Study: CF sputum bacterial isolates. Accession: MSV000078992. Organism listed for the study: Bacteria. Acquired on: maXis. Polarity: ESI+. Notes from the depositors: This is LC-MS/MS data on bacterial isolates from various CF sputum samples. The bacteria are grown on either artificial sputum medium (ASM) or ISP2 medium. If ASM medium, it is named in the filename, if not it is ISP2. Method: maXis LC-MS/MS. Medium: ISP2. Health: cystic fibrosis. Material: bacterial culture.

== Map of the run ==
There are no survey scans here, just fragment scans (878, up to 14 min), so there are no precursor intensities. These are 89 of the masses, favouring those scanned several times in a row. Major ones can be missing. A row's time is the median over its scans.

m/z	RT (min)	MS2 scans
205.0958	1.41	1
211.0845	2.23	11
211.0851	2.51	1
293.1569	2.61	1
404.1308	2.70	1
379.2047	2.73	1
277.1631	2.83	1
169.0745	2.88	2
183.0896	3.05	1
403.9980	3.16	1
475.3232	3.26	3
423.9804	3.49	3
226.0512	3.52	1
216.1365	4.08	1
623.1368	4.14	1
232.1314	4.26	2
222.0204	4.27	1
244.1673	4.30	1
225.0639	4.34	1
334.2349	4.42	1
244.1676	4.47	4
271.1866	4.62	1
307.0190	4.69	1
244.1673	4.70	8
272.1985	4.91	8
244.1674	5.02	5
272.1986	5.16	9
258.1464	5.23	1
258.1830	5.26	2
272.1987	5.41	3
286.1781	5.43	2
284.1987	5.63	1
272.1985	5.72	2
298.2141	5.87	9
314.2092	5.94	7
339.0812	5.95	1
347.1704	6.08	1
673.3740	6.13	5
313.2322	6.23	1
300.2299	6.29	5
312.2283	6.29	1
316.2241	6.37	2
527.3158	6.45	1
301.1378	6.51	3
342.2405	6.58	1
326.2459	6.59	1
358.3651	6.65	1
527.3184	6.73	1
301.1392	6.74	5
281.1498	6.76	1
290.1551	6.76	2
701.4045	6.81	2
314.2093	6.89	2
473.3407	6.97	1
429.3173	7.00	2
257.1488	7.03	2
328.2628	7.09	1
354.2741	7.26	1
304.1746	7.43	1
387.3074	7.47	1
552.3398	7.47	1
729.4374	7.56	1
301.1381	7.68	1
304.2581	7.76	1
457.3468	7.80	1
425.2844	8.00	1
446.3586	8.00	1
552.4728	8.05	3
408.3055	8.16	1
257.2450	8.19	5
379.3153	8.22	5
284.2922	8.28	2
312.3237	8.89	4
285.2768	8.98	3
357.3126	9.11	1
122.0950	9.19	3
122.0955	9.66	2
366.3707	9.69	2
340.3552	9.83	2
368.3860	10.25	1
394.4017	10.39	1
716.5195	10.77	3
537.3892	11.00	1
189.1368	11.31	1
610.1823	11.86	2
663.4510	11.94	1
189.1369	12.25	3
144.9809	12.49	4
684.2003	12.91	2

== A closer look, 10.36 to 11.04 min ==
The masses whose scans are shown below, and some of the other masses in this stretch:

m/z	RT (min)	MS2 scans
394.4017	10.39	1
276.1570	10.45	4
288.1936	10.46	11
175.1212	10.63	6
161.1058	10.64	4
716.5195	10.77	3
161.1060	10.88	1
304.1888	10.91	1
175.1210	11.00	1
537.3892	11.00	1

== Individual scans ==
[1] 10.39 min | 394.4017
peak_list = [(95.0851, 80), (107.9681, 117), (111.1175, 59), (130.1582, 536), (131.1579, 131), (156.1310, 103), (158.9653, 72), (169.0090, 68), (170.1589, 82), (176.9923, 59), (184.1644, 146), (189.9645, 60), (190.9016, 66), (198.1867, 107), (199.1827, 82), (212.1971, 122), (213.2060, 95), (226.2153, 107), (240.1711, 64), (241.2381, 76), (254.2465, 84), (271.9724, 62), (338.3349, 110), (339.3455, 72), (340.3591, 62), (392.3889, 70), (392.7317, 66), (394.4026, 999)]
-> Ion formula probably C26H52NO+.

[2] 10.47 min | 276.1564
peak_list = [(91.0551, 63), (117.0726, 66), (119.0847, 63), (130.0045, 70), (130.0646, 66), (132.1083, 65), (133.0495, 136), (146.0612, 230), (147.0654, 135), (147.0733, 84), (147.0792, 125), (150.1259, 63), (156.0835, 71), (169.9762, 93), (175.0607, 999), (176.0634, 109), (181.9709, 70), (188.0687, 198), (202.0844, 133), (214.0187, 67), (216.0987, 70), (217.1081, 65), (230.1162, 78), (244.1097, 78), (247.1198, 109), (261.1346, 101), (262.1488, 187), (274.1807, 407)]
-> Ion formula probably C16H22NO3+. A better scan would help confirm this. Much of the strong signal is not assigned to this ion.

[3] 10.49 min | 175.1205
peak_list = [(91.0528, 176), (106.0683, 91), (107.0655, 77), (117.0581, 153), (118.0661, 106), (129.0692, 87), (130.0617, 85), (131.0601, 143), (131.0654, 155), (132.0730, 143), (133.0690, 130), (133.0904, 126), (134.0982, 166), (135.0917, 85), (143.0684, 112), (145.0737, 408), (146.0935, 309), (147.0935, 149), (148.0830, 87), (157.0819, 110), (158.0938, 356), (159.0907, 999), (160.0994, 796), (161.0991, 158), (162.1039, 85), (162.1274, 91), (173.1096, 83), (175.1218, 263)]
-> Ion formula probably C11H15N2+. A better scan would help confirm this.

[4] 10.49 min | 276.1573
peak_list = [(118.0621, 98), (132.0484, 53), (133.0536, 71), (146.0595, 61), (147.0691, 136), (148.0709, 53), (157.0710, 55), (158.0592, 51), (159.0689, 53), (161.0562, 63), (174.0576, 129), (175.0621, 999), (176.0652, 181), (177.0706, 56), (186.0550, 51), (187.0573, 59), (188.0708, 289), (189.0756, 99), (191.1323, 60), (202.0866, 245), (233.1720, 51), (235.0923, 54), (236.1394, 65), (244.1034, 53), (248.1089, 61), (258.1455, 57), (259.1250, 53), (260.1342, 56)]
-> Ion C16H22NO3+, likely [M+H]+ of C16H21NO3; structure open.
Peak formulas, by exact mass:
146.0595 C9H8NO+ (C7H14O2 lost)
158.0592 C10H8NO+ (C6H14O2 lost)
202.0866 C12H12NO2+ (C4H10O lost)
Candidates for C16H21NO3 [M+H]+, with the chance of each:
3-hydroxy-2-(7-hydroxyheptyl)-1H-quinolin-4-one, OCCCCCCCc1nc2ccccc2c(O)c1O (in silico) (8%)
CCCC(O)CCCc1nc2ccccc2c(O)c1O (in silico) (3%)
other (89%)

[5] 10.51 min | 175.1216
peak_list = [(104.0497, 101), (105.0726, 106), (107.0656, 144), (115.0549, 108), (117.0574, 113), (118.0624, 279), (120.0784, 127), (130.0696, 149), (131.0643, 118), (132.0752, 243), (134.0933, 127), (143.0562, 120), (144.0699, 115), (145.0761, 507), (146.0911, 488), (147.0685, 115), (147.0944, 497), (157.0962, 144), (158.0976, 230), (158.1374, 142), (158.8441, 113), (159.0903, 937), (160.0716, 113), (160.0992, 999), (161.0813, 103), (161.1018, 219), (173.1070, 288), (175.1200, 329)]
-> Ion C11H15N2+, likely [M+H]+ of C11H14N2; structure open. Much of the strong signal is not assigned to this ion.

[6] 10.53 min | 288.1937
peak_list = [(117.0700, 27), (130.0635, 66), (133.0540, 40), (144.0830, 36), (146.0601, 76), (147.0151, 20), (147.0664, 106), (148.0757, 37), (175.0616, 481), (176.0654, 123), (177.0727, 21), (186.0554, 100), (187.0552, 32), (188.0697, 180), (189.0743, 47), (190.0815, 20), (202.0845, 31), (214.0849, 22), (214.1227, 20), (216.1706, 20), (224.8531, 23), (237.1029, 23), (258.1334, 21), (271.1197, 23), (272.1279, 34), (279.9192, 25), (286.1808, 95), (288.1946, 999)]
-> The ion is C18H26NO2+.

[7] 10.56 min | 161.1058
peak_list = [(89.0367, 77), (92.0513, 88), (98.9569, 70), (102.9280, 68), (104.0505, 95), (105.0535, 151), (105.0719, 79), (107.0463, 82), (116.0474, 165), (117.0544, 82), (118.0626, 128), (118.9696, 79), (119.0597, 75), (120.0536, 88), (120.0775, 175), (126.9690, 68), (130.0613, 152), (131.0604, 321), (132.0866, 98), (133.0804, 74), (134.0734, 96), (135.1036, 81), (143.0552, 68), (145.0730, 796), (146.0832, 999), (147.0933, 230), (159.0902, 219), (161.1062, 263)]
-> The ion is C10H13N2+. A better scan would help confirm this.

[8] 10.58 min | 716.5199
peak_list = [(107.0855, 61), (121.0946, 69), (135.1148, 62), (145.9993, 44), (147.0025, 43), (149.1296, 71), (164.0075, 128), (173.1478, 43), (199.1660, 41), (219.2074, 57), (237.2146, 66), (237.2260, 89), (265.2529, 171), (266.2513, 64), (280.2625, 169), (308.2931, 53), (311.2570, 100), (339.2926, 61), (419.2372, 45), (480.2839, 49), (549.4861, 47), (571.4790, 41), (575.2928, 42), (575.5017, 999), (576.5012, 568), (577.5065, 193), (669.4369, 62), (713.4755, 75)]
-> Ion C39H75NO8P+, likely [M+H]+ of C39H74NO8P; structure open. Class: Glycerophospholipids.
Peak formulas, by exact mass:
107.0855 C8H11+
145.9993 C4H5NO3P+
265.2529 C18H33O+
280.2625 C18H34NO+
311.2570 C19H35O3+
549.4861 C35H65O4+ (C4H10NO4P lost)
575.5017 C37H67O4+ (C2H8NO4P lost)

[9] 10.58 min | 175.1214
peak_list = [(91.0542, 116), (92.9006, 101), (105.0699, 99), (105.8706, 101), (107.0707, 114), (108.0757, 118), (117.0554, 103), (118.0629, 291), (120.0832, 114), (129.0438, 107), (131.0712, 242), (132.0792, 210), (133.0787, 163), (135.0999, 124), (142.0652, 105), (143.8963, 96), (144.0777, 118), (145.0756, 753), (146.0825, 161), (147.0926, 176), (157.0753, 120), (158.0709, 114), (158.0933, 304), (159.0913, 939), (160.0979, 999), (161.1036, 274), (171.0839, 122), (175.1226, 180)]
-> Ion formula probably C11H15N2+. A better scan would help confirm this. Much of the strong signal is not assigned to this ion.

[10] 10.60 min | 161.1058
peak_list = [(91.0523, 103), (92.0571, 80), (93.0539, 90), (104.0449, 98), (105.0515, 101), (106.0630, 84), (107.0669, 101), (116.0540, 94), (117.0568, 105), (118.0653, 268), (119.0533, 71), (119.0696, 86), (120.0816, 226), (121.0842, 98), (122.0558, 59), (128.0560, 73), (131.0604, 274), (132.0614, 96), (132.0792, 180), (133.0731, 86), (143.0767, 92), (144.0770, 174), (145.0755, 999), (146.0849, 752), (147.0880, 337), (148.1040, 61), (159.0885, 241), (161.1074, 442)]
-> Ion C10H13N2+, likely [M+H]+ of C10H12N2; structure open.

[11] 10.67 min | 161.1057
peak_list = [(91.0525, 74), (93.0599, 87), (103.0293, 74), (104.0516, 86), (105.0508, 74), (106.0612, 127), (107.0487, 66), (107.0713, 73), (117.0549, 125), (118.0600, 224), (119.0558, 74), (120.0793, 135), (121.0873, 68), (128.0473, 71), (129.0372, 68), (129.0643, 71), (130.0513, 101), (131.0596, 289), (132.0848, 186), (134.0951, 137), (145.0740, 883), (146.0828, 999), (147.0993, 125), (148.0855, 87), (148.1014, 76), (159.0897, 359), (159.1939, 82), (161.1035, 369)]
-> Ion C10H13N2+, likely [M+H]+ of C10H12N2; structure open. Much of the strong signal is not assigned to this ion.

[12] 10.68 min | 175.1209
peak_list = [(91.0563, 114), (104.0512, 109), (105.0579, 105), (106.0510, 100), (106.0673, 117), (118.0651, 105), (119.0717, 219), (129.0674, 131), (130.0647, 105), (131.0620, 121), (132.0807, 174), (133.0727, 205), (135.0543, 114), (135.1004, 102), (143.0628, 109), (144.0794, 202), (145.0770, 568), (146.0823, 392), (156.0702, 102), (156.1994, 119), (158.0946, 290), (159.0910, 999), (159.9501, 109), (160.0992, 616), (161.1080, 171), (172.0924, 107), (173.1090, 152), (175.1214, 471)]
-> Ion formula probably C11H15N2+. A better scan would help confirm this.
Peak formulas, by exact mass:
105.0579 C7H7N+•
118.0651 C8H8N+ (C3H7N lost)
130.0647 C9H8N+ (C2H7N lost)
132.0807 C9H10N+ (C2H5N lost)
145.0770 C9H9N2+ (C2H6 lost)
159.0910 C10H11N2+ (CH4 lost)
160.0992 C10H12N2+•
161.1080 C10H13N2+ (CH2 lost)
175.1214 C11H15N2+ precursor

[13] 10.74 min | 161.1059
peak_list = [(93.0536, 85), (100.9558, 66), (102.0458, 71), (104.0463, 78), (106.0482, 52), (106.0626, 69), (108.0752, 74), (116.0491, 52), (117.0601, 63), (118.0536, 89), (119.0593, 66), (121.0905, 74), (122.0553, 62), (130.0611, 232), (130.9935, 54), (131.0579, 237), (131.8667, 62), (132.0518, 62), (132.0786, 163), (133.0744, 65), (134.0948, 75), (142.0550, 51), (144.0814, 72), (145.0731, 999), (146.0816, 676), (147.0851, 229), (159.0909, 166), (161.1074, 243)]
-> Ion formula probably C10H13N2+. A better scan would help confirm this. Much of the strong signal is not assigned to this ion.

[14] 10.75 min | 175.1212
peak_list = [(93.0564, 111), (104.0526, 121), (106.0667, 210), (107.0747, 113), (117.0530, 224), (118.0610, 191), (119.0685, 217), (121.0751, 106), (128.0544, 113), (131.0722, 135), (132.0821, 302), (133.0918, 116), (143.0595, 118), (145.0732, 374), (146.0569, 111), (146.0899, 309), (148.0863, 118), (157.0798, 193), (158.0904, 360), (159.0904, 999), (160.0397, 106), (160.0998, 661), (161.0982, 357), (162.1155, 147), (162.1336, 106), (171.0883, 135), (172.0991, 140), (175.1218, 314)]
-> Ion formula probably C11H15N2+. A better scan would help confirm this. Much of the strong signal is not assigned to this ion.

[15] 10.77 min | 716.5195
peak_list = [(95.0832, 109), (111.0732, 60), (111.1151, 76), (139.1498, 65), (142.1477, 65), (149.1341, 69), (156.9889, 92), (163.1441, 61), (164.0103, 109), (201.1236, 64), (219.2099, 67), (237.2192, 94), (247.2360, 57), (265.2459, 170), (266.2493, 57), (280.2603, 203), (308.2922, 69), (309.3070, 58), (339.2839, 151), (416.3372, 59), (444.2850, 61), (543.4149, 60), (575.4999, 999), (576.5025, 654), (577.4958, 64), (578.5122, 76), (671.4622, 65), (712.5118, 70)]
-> The ion is C39H75NO8P+.

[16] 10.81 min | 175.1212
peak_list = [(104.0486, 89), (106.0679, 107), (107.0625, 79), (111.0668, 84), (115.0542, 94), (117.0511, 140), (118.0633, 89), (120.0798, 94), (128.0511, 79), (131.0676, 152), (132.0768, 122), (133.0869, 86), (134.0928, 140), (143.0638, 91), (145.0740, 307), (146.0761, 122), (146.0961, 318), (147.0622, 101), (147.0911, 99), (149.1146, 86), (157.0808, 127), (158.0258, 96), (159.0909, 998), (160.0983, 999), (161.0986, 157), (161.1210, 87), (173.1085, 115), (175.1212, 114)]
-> Ion formula probably C11H15N2+. A better scan would help confirm this.

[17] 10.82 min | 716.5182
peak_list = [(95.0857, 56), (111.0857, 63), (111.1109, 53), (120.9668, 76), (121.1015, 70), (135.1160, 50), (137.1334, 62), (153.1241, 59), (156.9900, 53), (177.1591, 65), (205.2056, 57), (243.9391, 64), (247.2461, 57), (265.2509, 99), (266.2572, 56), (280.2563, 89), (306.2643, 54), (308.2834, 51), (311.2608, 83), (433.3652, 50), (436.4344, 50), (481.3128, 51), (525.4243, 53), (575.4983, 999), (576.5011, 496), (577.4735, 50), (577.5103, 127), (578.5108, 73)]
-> The ion is C39H75NO8P+.

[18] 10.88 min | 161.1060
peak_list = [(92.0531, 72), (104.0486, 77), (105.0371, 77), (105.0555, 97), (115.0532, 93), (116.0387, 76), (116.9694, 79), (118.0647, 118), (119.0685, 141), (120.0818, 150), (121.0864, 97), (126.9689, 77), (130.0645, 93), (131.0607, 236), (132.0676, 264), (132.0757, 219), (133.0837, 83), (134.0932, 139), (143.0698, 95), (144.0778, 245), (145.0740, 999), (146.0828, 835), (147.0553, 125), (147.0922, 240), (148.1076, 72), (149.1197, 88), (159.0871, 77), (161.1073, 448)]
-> The ion is C10H13N2+. A better scan would help confirm this.

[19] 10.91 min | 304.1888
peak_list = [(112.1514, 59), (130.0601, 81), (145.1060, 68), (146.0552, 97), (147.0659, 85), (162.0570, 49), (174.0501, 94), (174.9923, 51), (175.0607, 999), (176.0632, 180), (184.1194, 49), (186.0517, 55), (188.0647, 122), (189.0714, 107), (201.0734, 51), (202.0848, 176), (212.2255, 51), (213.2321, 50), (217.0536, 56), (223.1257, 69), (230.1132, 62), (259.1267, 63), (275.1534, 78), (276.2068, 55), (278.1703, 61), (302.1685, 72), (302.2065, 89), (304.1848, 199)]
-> Ion formula probably C18H26NO3+. Much of the strong signal is not assigned to this ion.

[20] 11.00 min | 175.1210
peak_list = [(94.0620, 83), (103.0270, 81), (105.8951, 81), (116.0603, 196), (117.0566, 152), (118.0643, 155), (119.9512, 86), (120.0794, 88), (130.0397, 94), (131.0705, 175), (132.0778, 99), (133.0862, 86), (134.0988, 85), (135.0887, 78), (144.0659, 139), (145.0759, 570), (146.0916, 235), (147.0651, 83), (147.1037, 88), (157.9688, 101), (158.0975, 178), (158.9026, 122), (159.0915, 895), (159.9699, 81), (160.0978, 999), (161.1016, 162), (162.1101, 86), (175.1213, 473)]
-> The ion is C11H15N2+. A better scan would help confirm this.

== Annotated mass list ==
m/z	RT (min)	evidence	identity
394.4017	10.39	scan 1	tentatively C26H52NO+
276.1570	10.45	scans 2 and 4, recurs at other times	probably C16H21NO3 [M+H]+ (perhaps background, or a peak's tail)
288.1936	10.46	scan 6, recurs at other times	probably C18H26NO2+ (perhaps background, or a peak's tail)
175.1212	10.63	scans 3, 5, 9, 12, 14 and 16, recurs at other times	probably C11H14N2 [M+H]+ (the spectrum may be mixed) (perhaps background, or a peak's tail)
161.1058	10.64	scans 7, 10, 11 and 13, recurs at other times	probably C10H12N2 [M+H]+ (perhaps background, or a peak's tail)
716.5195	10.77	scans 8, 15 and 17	probably C39H74NO8P [M+H]+
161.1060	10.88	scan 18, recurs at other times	probably C10H13N2+ (perhaps background, or a peak's tail)
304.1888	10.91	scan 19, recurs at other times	tentatively C18H26NO3+ (the spectrum may be mixed) (perhaps background, or a peak's tail)
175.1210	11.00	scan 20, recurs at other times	probably C11H15N2+ (perhaps background, or a peak's tail)
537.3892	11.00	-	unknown